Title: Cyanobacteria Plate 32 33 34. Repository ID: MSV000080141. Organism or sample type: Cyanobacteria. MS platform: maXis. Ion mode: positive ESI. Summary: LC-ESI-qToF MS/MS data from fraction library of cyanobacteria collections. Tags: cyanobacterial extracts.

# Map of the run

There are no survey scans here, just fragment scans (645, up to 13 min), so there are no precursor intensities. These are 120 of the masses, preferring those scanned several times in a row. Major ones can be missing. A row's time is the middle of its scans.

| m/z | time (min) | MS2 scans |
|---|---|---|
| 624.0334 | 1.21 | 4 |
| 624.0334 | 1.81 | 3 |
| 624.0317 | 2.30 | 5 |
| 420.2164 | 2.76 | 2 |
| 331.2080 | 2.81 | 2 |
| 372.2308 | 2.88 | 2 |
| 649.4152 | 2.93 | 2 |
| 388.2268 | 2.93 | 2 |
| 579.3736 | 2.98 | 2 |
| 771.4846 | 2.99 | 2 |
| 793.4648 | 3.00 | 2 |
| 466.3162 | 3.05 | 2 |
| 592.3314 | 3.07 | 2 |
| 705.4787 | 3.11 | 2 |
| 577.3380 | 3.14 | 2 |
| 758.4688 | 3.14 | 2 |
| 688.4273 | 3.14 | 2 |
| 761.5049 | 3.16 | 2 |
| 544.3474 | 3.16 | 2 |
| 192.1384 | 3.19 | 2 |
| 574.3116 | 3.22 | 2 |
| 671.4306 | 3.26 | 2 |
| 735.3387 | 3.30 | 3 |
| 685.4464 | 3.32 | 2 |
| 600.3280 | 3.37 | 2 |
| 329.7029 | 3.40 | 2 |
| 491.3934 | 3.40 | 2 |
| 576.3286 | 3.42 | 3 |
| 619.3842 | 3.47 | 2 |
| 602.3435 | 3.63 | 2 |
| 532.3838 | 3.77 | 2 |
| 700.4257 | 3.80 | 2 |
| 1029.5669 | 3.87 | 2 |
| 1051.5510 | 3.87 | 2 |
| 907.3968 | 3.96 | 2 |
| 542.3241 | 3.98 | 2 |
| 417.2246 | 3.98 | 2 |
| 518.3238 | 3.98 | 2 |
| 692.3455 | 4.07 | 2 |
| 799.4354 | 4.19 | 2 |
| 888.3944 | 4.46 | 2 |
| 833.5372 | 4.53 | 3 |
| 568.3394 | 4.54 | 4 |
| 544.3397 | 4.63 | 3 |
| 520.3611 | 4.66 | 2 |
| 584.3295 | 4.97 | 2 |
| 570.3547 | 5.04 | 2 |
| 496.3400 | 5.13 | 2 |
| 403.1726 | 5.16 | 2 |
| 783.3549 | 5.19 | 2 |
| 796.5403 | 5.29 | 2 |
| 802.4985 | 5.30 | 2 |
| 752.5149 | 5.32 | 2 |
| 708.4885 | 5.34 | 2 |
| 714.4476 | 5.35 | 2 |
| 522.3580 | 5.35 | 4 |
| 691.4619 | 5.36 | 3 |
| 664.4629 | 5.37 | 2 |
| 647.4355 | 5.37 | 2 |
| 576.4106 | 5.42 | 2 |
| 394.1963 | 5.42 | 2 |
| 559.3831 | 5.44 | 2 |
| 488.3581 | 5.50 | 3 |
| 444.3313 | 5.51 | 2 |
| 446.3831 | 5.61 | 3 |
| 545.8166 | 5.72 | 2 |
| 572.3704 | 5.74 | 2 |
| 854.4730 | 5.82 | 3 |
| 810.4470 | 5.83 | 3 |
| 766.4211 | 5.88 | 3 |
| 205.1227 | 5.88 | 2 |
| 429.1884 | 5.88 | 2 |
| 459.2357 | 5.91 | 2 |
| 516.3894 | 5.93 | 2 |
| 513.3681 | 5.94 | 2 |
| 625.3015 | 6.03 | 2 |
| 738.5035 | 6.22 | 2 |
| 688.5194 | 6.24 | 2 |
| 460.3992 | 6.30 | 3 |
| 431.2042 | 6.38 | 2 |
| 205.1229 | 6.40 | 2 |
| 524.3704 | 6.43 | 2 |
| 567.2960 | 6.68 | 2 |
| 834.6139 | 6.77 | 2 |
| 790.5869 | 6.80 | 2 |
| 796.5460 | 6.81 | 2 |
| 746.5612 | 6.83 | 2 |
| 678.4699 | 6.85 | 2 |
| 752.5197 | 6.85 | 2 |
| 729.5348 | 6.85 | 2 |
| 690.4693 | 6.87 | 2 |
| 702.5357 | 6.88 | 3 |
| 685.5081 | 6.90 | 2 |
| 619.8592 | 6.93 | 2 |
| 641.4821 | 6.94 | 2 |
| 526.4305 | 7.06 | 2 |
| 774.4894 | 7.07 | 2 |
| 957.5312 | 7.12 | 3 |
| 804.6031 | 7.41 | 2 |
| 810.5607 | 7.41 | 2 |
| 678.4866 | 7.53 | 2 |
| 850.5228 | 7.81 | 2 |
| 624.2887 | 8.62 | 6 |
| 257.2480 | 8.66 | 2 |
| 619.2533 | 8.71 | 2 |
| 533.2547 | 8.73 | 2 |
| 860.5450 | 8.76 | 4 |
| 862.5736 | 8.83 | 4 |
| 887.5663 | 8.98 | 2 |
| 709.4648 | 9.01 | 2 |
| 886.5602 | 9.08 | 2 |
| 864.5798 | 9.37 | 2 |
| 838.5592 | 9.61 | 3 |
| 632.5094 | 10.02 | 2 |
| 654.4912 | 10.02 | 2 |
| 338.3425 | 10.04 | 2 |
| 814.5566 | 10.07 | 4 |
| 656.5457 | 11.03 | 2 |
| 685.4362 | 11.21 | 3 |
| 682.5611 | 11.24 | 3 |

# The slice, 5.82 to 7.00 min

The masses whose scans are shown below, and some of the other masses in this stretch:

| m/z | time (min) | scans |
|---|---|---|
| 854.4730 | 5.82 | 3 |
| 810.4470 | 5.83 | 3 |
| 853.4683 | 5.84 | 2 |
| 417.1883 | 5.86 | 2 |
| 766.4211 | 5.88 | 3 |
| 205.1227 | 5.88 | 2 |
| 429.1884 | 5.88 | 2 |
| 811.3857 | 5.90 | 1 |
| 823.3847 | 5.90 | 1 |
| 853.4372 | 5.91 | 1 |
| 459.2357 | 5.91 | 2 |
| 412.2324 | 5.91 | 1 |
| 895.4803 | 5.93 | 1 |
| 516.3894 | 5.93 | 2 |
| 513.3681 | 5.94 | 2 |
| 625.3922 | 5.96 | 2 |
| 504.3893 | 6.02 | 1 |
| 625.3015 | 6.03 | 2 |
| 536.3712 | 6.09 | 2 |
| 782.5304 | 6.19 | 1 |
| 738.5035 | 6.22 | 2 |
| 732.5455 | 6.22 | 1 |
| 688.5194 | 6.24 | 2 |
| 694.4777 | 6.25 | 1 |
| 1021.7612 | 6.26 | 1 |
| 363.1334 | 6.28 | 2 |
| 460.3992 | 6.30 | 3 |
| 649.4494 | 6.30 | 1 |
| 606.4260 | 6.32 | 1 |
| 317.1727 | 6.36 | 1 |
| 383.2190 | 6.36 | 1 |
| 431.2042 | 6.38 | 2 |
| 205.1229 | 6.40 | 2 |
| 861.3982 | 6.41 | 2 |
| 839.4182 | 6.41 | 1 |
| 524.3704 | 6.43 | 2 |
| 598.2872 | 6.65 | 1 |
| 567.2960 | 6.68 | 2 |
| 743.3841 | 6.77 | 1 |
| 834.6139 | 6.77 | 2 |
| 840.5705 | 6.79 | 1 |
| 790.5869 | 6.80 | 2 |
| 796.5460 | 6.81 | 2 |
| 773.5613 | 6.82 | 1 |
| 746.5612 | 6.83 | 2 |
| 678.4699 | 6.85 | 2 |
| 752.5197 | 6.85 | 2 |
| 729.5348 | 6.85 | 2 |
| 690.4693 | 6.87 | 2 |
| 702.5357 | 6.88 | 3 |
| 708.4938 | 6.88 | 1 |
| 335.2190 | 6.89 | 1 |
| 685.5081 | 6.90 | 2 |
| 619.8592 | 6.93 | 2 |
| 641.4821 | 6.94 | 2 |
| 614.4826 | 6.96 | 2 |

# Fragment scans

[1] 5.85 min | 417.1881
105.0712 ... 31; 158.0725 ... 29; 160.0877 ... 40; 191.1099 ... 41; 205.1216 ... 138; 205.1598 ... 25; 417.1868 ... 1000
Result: Fragments with one fitting formula: 105.0712 C8H9+. Formula candidates: C27H29O2S+, score 0.15.

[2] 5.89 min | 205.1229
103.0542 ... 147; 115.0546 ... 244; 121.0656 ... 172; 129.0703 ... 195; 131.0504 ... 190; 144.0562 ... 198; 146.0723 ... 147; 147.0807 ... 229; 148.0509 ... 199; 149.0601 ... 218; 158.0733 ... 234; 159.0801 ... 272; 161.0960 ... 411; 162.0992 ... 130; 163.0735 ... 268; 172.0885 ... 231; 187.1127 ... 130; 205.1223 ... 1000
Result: Ion formula C13H17O2+; adduct and structure open.
Peak assignments: 103.0542: C8H7+ (loss of C5H10O2); 115.0546: C9H7+ (loss of C4H10O2); 121.0656: C8H9O+ (loss of C5H8O); 129.0703: C10H9+ (loss of C3H8O2); 131.0504: C9H7O+ (loss of C4H10O); 146.0723: C10H10O+•; 147.0807: C10H11O+ (loss of C3H6O); 149.0601: C9H9O2+ (loss of C4H8); 158.0733: C11H10O+•; 159.0801: C11H11O+ (loss of C2H6O); 161.0960: C11H13O+ (loss of C2H4O); 172.0885: C12H12O+•; 187.1127: C13H15O+ (loss of H2O); 205.1223: C13H17O2+ precursor

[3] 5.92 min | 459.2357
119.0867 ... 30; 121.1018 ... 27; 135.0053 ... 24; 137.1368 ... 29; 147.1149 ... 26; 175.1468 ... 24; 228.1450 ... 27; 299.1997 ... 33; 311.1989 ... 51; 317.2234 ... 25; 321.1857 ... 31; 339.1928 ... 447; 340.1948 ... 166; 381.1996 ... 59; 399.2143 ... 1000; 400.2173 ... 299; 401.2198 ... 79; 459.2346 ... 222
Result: Ion C24H36NaO7+, likely [M+Na]+ of C24H36O7; structure open.
Peak assignments: 311.1989: C19H28NaO2+ (loss of C5H8O5); 339.1928: C20H28NaO3+ (loss of C4H8O4); 399.2143: C22H32NaO5+ (loss of C2H4O2); 459.2346: C24H36NaO7+ precursor

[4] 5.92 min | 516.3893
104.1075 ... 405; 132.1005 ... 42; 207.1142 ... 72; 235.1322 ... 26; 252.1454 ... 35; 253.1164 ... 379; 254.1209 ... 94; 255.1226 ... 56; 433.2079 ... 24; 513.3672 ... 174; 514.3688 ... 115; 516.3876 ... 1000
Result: Likely LDGCC 18:1, CCCCCCCCC=CCCCCCCCC(=O)OCC(O)COC(OCC[N+](C)(C)C)C(=O)[O-] or a close isomer (C28H53NO7, [M+H]+).
Ranked candidates for C28H53NO7 [M+H]+: LDGCC 18:1, CCCCCCCCC=CCCCCCCCC(=O)OCC(O)COC(OCC[N+](C)(C)C)C(=O)[O-] (0.46); none of these (0.54)
Peak assignments: 104.1075: C5H14NO+; 235.1322: C14H19O3+; 252.1454: C10H22NO6+; 516.3876: C28H54NO7+ precursor

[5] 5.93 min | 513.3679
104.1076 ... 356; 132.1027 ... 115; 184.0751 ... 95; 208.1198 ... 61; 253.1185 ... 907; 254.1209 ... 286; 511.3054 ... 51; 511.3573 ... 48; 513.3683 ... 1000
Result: Fragments with one fitting formula: 132.1027 C6H14NO2+, 104.1076 C5H14NO+. Commonly read as 104.1076 (choline), though other structures fit.

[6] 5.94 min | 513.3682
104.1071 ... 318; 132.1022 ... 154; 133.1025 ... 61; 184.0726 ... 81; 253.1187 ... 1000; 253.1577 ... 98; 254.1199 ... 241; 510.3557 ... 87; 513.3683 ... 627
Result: Fragments with one fitting formula: 133.1025 C10H13+, 104.1071 C5H14NO+. Commonly read as 104.1071 (choline), though other structures fit. Formula candidates: C31H49N2O4+, score 0.25.

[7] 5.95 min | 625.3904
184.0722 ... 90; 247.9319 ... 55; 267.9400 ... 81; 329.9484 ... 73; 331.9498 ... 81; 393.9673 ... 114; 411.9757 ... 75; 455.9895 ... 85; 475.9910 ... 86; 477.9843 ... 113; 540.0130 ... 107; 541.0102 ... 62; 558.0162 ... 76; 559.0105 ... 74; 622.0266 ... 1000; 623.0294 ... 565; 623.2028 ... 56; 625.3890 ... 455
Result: Best ion formula, uncertain: C34H57O10+. The call may need more than this one scan. Much of the strong signal is not assigned to this ion.

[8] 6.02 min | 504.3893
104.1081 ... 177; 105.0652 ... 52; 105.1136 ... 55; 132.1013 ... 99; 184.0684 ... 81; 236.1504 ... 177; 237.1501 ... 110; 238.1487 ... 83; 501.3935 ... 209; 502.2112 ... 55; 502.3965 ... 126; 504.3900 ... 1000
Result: Fragments with one fitting formula: 105.0652 C3H9N2O2+, 104.1081 C5H14NO+. Commonly read as 104.1081 (choline), though other structures fit.

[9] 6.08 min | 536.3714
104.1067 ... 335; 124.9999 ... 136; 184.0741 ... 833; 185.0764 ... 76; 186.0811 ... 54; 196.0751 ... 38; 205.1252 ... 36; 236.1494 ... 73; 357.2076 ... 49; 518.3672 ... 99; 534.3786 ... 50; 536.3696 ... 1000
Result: [M+H]+ of LPC 19:1, C27H54NO7P (rule-based lipid annotation).
Peak assignments: 104.1067: C5H14NO+; 124.9999: C2H6O4P+; 184.0741: C5H15NO4P+; 536.3696: C27H55NO7P+ precursor

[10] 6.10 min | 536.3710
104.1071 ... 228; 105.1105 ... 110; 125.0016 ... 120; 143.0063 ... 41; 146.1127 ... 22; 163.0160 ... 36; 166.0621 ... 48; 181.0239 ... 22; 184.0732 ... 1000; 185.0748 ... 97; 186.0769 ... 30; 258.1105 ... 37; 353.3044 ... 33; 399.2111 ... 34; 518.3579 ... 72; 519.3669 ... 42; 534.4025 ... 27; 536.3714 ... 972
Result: LPC 19:1, C27H54NO7P, [M+H]+; lysophosphatidylcholine by its class-specific fragments.
Peak assignments: 104.1071: C5H14NO+; 184.0732: C5H15NO4P+; 536.3714: C27H55NO7P+ precursor

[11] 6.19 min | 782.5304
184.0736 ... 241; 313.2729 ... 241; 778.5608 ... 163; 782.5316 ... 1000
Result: Best ion formula, uncertain: C43H77NO9P+.
Peak assignments: 184.0736: C5H15NO4P+; 313.2729: C19H37O3+; 782.5316: C43H77NO9P+ precursor

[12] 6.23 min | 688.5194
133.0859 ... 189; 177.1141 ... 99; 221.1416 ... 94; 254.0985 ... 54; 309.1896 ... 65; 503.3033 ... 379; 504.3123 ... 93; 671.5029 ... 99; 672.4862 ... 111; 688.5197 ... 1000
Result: Best ion formula, uncertain: C34H74NO12+. A better scan would help confirm this.

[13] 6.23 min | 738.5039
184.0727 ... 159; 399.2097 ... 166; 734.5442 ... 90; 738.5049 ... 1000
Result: Best ion formula, uncertain: C39H74NNaO8P+. A better scan would help confirm this.

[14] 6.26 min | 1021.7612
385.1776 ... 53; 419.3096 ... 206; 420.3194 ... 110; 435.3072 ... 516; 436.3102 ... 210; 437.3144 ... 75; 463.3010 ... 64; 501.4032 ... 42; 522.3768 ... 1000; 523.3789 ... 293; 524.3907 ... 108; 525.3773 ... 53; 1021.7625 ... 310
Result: Best ion formula, uncertain: C56H106N2NaO12+. Much of the strong signal is not assigned to this ion.

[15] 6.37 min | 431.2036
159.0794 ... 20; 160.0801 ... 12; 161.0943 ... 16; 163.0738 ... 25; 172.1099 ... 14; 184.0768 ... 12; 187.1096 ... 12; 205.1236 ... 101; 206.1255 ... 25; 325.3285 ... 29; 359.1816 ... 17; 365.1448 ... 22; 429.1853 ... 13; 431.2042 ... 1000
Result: Ion C22H32NaO7+, likely [M+Na]+ of C22H32O7; structure open.
Ranked candidates for C22H32O7 [M+Na]+: Anaenoic acid, CCCCCc1cccc(OC)c1C(=O)OC(C(=O)OC(C)C(=O)O)C(C)CC (0.50); none of these (0.50)
Peak assignments: 159.0794: C9H12NaO+; 161.0943: C9H14NaO+; 163.0738: C8H12NaO2+; 187.1096: C11H16NaO+; 205.1236: C13H17O2+; 359.1816: C19H28NaO5+ (loss of C3H4O2); 431.2042: C22H32NaO7+ precursor

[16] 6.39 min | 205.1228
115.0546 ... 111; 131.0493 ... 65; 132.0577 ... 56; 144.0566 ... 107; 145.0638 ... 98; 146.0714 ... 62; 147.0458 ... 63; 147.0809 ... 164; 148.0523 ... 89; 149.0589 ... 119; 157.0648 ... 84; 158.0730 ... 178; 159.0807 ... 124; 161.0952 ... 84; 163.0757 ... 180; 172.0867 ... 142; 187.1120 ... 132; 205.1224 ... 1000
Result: Ion formula C13H17O2+; adduct and structure open.
Peak assignments: 115.0546: C9H7+ (loss of C4H10O2); 131.0493: C9H7O+ (loss of C4H10O); 132.0577: C9H8O+•; 144.0566: C10H8O+•; 147.0809: C10H11O+ (loss of C3H6O); 148.0523: C9H8O2+•; 157.0648: C11H9O+; 158.0730: C11H10O+•; 159.0807: C11H11O+ (loss of C2H6O); 163.0757: C10H11O2+ (loss of C3H6); 187.1120: C13H15O+ (loss of H2O); 205.1224: C13H17O2+ precursor

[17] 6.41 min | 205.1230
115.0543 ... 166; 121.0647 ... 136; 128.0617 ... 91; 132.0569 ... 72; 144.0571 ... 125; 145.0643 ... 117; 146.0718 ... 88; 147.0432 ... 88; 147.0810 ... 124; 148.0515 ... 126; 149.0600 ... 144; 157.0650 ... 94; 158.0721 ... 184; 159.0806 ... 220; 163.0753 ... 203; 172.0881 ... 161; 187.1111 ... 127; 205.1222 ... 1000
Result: Ion formula C13H17O2+; adduct and structure open.
Peak assignments: 115.0543: C9H7+ (loss of C4H10O2); 121.0647: C8H9O+ (loss of C5H8O); 128.0617: C10H8+•; 132.0569: C9H8O+•; 144.0571: C10H8O+•; 145.0643: C10H9O+ (loss of C3H8O); 147.0810: C10H11O+ (loss of C3H6O); 148.0515: C9H8O2+•; 149.0600: C9H9O2+ (loss of C4H8); 157.0650: C11H9O+; 158.0721: C11H10O+•; 159.0806: C11H11O+ (loss of C2H6O); 163.0753: C10H11O2+ (loss of C3H6); 172.0881: C12H12O+•; 187.1111: C13H15O+ (loss of H2O); 205.1222: C13H17O2+ precursor

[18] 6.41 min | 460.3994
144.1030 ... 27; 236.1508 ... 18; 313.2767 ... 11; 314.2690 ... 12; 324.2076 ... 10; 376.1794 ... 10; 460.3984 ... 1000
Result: Best ion formula, uncertain: C26H54NO5+.
Peak assignments: 144.1030: C7H14NO2+; 236.1508: C10H22NO5+; 313.2767: C19H37O3+ (loss of C7H17NO2); 314.2690: C18H36NO3+ (loss of C8H18O2); 460.3984: C26H54NO5+ precursor

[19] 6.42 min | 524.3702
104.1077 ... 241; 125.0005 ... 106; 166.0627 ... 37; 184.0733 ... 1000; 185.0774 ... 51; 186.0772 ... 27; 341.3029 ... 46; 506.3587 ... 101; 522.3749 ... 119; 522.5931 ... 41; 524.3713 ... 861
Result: LPC 18:0, C26H54NO7P, [M+H]+; lysophosphatidylcholine by its class-specific fragments. Branching and the place of the chain on the backbone are not determined.
Peak assignments: 104.1077: C5H14NO+; 125.0005: C2H6O4P+; 184.0733: C5H15NO4P+; 506.3587: C26H53NO6P+ (loss of H2O); 524.3713: C26H55NO7P+ precursor

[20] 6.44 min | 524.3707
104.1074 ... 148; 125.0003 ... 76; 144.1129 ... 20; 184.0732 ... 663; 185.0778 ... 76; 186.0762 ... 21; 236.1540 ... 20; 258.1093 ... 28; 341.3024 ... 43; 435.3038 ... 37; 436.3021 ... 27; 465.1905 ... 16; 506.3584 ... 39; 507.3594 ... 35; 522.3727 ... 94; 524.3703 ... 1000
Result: lysophosphatidylcholine; LPC 18:0; C26H54NO7P; [M+H]+.
Peak assignments: 104.1074: C5H14NO+; 125.0003: C2H6O4P+; 184.0732: C5H15NO4P+; 258.1093: C8H21NO6P+; 435.3038: C26H44O3P+; 524.3703: C26H55NO7P+ precursor

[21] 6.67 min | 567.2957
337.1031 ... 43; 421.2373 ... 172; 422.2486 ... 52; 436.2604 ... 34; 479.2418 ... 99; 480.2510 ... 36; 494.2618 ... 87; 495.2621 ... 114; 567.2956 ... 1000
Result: Ion formula C34H39N4O4+; adduct and structure open. A better scan would help confirm this.

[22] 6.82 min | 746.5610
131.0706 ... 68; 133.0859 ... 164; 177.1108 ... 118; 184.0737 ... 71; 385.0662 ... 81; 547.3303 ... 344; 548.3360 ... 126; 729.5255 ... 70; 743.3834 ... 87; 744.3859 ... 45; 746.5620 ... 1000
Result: Ion C37H80NO13+, likely [M+NH4]+ of C37H76O13; structure open.

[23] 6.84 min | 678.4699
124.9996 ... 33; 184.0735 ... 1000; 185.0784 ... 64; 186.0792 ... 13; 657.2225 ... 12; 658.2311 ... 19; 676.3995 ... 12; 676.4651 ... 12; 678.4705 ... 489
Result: Probably PC 27:1;O, C35H68NO9P, as [M+H]+.
Peak assignments: 184.0735: C5H15NO4P+

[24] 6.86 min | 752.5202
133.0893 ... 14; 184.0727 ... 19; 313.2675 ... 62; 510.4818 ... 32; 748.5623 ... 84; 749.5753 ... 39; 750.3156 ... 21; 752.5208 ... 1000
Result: Best ion formula, uncertain: C40H76NNaO8P+. A better scan would help confirm this.

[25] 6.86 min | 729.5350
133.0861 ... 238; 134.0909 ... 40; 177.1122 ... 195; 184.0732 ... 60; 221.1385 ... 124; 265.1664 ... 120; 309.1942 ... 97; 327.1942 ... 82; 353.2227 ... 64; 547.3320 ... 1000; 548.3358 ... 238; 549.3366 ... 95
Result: Appears at about the same time as scan 22, and the two masses fit one molecule, C37H76O13, as [M+NH4]+ there and [M+H]+ here. The ion is then C37H77O13+.
Ranked candidates for C37H76O13 [M+H]+: CCCCCCCCCCCC(C)OCCOCCOCCOCCOCCOCCOCCOCCOCCOCCOCCOCCO (in silico) (0.12); CCCCCCCCCCCCCOCCOCCOCCOCCOCCOCCOCCOCCOCCOCCOCCOCCO (0.08); CCCCCCCC(CCCCC)OCCOCCOCCOCCOCCOCCOCCOCCOCCOCCOCCOCCO (0.04); CCCCCCC(CCCCC)COCCOCCOCCOCCOCCOCCOCCOCCOCCOCCOCCOCCO (0.03); none of these (0.73)
Peak assignments: 133.0861: C6H13O3+; 177.1122: C8H17O4+; 221.1385: C10H21O5+; 265.1664: C12H25O6+; 327.1942: C21H27O3+; 547.3320: C24H51O13+ (loss of C13H26)

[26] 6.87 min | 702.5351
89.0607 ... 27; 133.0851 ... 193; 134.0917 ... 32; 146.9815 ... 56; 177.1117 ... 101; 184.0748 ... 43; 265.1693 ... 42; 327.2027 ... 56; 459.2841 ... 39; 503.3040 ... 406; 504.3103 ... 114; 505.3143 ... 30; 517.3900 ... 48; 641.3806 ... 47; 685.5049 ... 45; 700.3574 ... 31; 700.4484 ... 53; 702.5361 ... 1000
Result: Best ion formula, uncertain: C35H76NO12+. A better scan would help confirm this.

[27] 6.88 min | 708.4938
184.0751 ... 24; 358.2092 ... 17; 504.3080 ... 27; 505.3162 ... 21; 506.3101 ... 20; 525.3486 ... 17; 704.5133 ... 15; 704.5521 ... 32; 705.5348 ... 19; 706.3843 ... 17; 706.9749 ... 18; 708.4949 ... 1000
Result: ether phosphatidylcholine; PC O-32:6; C40H70NO7P; [M+H]+.
Peak assignments: 504.3080: C25H47NO7P+; 708.4949: C40H71NO7P+ precursor

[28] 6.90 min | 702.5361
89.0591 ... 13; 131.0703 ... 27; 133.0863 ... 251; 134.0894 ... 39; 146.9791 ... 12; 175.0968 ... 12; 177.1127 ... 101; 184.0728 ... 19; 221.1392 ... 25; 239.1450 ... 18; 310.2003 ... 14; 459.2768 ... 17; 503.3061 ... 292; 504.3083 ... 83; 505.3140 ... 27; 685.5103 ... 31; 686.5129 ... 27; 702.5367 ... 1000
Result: Ion C35H76NO12+, likely [M+NH4]+ of C35H72O12; structure open.
Ranked candidates for C35H72O12 [M+NH4]+: CCCCCCCCCCCC(C)OCCOCCOCCOCCOCCOCCOCCOCCOCCOCCOCCO (in silico) (0.06); CCCCCCCCCCCCCOCCOCCOCCOCCOCCOCCOCCOCCOCCOCCOCCO (0.05); none of these (0.89)
Peak assignments: 89.0591: C4H9O2+; 131.0703: C6H11O3+; 133.0863: C6H13O3+; 175.0968: C8H15O4+; 177.1127: C8H17O4+; 221.1392: C10H21O5+; 239.1450: C17H19O+; 503.3061: C22H47O12+ (loss of C13H29N); 685.5103: C35H73O12+ (loss of NH3); 702.5367: C35H76NO12+ precursor

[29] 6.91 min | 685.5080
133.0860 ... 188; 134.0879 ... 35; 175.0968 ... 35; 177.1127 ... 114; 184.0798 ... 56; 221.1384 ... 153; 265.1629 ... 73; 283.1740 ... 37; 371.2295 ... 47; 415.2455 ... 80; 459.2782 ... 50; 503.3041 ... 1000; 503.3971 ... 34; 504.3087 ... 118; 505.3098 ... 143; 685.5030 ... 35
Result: Appears at about the same time as scan 28, and together they fit one molecule, C35H72O12, as [M+NH4]+ there and [M+H]+ here. That would make the ion C35H73O12+.

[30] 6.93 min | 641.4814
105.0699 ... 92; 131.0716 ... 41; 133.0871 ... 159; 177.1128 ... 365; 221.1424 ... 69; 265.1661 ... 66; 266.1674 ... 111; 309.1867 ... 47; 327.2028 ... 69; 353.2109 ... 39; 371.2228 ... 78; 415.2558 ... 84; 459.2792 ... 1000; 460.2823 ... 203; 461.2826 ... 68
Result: Ion C33H69O11+, likely [M+H]+ of C33H68O11; structure open. Class: Organooxygen compounds.
Ranked candidates for C33H68O11 [M+H]+: CCCCCCCCCCCC(C)OCCOCCOCCOCCOCCOCCOCCOCCOCCOCCO (0.24); C13-Alcohol-10-ethoxylate, CCCCCCCCCCCCCOCCOCCOCCOCCOCCOCCOCCOCCOCCOCCO (0.04); none of these (0.72)
Peak assignments: 105.0699: C8H9+; 131.0716: C6H11O3+; 133.0871: C6H13O3+; 177.1128: C8H17O4+; 265.1661: C12H25O6+; 266.1674: C19H22O+•; 309.1867: C21H25O2+; 327.2028: C14H31O8+; 415.2558: C18H39O10+; 459.2792: C20H43O11+ (loss of C13H26)

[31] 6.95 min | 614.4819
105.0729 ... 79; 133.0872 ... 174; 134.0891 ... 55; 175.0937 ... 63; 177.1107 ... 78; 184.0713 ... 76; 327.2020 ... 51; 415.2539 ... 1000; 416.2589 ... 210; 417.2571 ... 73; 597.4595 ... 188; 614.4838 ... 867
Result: Ion C31H68NO10+, likely [M+NH4]+ of C31H64O10; structure open.
Ranked candidates for C31H64O10 [M+NH4]+: CCCCCCCCCCCCCOCCOCCOCCOCCOCCOCCOCCOCCOCCO (0.07); CCCCCCCCCCCC(C)OCCOCCOCCOCCOCCOCCOCCOCCOCCO (in silico) (0.05); none of these (0.88)
Peak assignments: 133.0872: C6H13O3+; 327.2020: C14H31O8+; 415.2539: C18H39O10+ (loss of C13H29N); 597.4595: C31H65O10+ (loss of NH3); 614.4838: C31H68NO10+ precursor

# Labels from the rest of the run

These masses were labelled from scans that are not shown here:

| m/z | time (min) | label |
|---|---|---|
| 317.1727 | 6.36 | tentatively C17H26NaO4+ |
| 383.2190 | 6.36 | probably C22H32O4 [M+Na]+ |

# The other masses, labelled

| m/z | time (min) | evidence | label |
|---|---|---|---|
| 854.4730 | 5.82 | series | likely an ethoxylated polymer, one of a series 44.026 Da apart in neutral mass |
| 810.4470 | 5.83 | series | likely an ethoxylated polymer, one of a series 44.026 Da apart in neutral mass |
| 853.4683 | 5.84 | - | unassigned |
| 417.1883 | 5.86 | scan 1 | unassigned |
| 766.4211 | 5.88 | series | likely an ethoxylated polymer, one of a series 44.026 Da apart in neutral mass |
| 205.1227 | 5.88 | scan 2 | C13H17O2+ |
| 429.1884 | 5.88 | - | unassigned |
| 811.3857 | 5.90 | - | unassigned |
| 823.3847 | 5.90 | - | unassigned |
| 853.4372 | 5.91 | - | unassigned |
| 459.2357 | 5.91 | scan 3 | probably C24H36O7 [M+Na]+ |
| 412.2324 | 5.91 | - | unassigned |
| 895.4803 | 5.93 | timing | probably [2M+Na]+ of the molecule that gives 459.2357 (C24H36O7) |
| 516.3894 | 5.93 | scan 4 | likely LDGCC 18:1 or an isomer, C28H53NO7 [M+H]+ |
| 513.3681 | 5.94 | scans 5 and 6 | unassigned |
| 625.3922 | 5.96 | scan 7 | tentatively C34H57O10+ (the spectrum may be mixed) |
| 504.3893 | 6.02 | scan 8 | unassigned |
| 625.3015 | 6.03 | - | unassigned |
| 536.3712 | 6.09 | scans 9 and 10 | LPC 19:1, C27H54NO7P [M+H]+ |
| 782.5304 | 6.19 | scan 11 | tentatively C43H77NO9P+ |
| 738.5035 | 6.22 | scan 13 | tentatively C39H74NNaO8P+ |
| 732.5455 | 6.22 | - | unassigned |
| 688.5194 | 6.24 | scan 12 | tentatively C34H74NO12+ |
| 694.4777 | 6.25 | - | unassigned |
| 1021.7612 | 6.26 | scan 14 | tentatively C56H106N2NaO12+ (the spectrum may be mixed) |
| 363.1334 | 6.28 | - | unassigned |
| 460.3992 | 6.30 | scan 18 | tentatively C26H54NO5+ |
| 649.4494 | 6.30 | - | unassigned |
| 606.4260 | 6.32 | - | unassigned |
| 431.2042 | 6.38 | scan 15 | probably C22H32O7 [M+Na]+ |
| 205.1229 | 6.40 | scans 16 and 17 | C13H17O2+ |
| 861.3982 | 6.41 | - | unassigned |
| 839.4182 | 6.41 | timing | probably [2M+Na]+ of the molecule that gives 431.2042 (C22H32O7) |
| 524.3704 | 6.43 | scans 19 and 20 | LPC 18:0, C26H54NO7P [M+H]+ |
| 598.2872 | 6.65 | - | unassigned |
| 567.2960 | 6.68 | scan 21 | probably C34H39N4O4+ |
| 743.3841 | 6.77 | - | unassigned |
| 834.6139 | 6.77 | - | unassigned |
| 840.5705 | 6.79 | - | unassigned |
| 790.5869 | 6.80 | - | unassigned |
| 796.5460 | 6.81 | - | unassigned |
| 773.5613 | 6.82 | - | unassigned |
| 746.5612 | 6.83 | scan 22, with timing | probably [M+NH4]+ of the molecule that gives 729.5348 (C37H76O13) |
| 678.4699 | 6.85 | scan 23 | likely PC 27:1;O, C35H68NO9P [M+H]+ |
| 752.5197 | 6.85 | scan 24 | tentatively C40H76NNaO8P+ |
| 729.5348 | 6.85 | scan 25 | probably C37H76O13 [M+H]+ |
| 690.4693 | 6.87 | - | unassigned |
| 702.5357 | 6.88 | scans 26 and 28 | probably C35H72O12 [M+NH4]+ |
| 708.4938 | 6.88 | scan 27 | PC O-32:6, C40H70NO7P [M+H]+ |
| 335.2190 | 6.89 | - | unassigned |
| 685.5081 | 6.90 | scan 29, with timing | probably [M+H]+ of the molecule that gives 702.5357 (C35H72O12) |
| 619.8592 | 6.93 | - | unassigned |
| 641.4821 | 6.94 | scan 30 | probably C33H68O11 [M+H]+ |
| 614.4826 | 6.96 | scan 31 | probably C31H64O10 [M+NH4]+ |

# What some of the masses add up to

- At 5.91 min, 2 masses probably come from one molecule, C24H36O7: 459.2357 [M+Na]+ and 895.4803 [2M+Na]+.
- At 6.38 min, 2 masses probably come from one molecule, C22H32O7: 431.2042 [M+Na]+ and 839.4182 [2M+Na]+.
- At 6.85 min, 2 masses probably come from one molecule, C37H76O13: 729.5348 [M+H]+ and 746.5612 [M+NH4]+.
- At 6.88 min, 2 masses probably come from one molecule, C35H72O12: 702.5357 [M+NH4]+ and 685.5081 [M+H]+.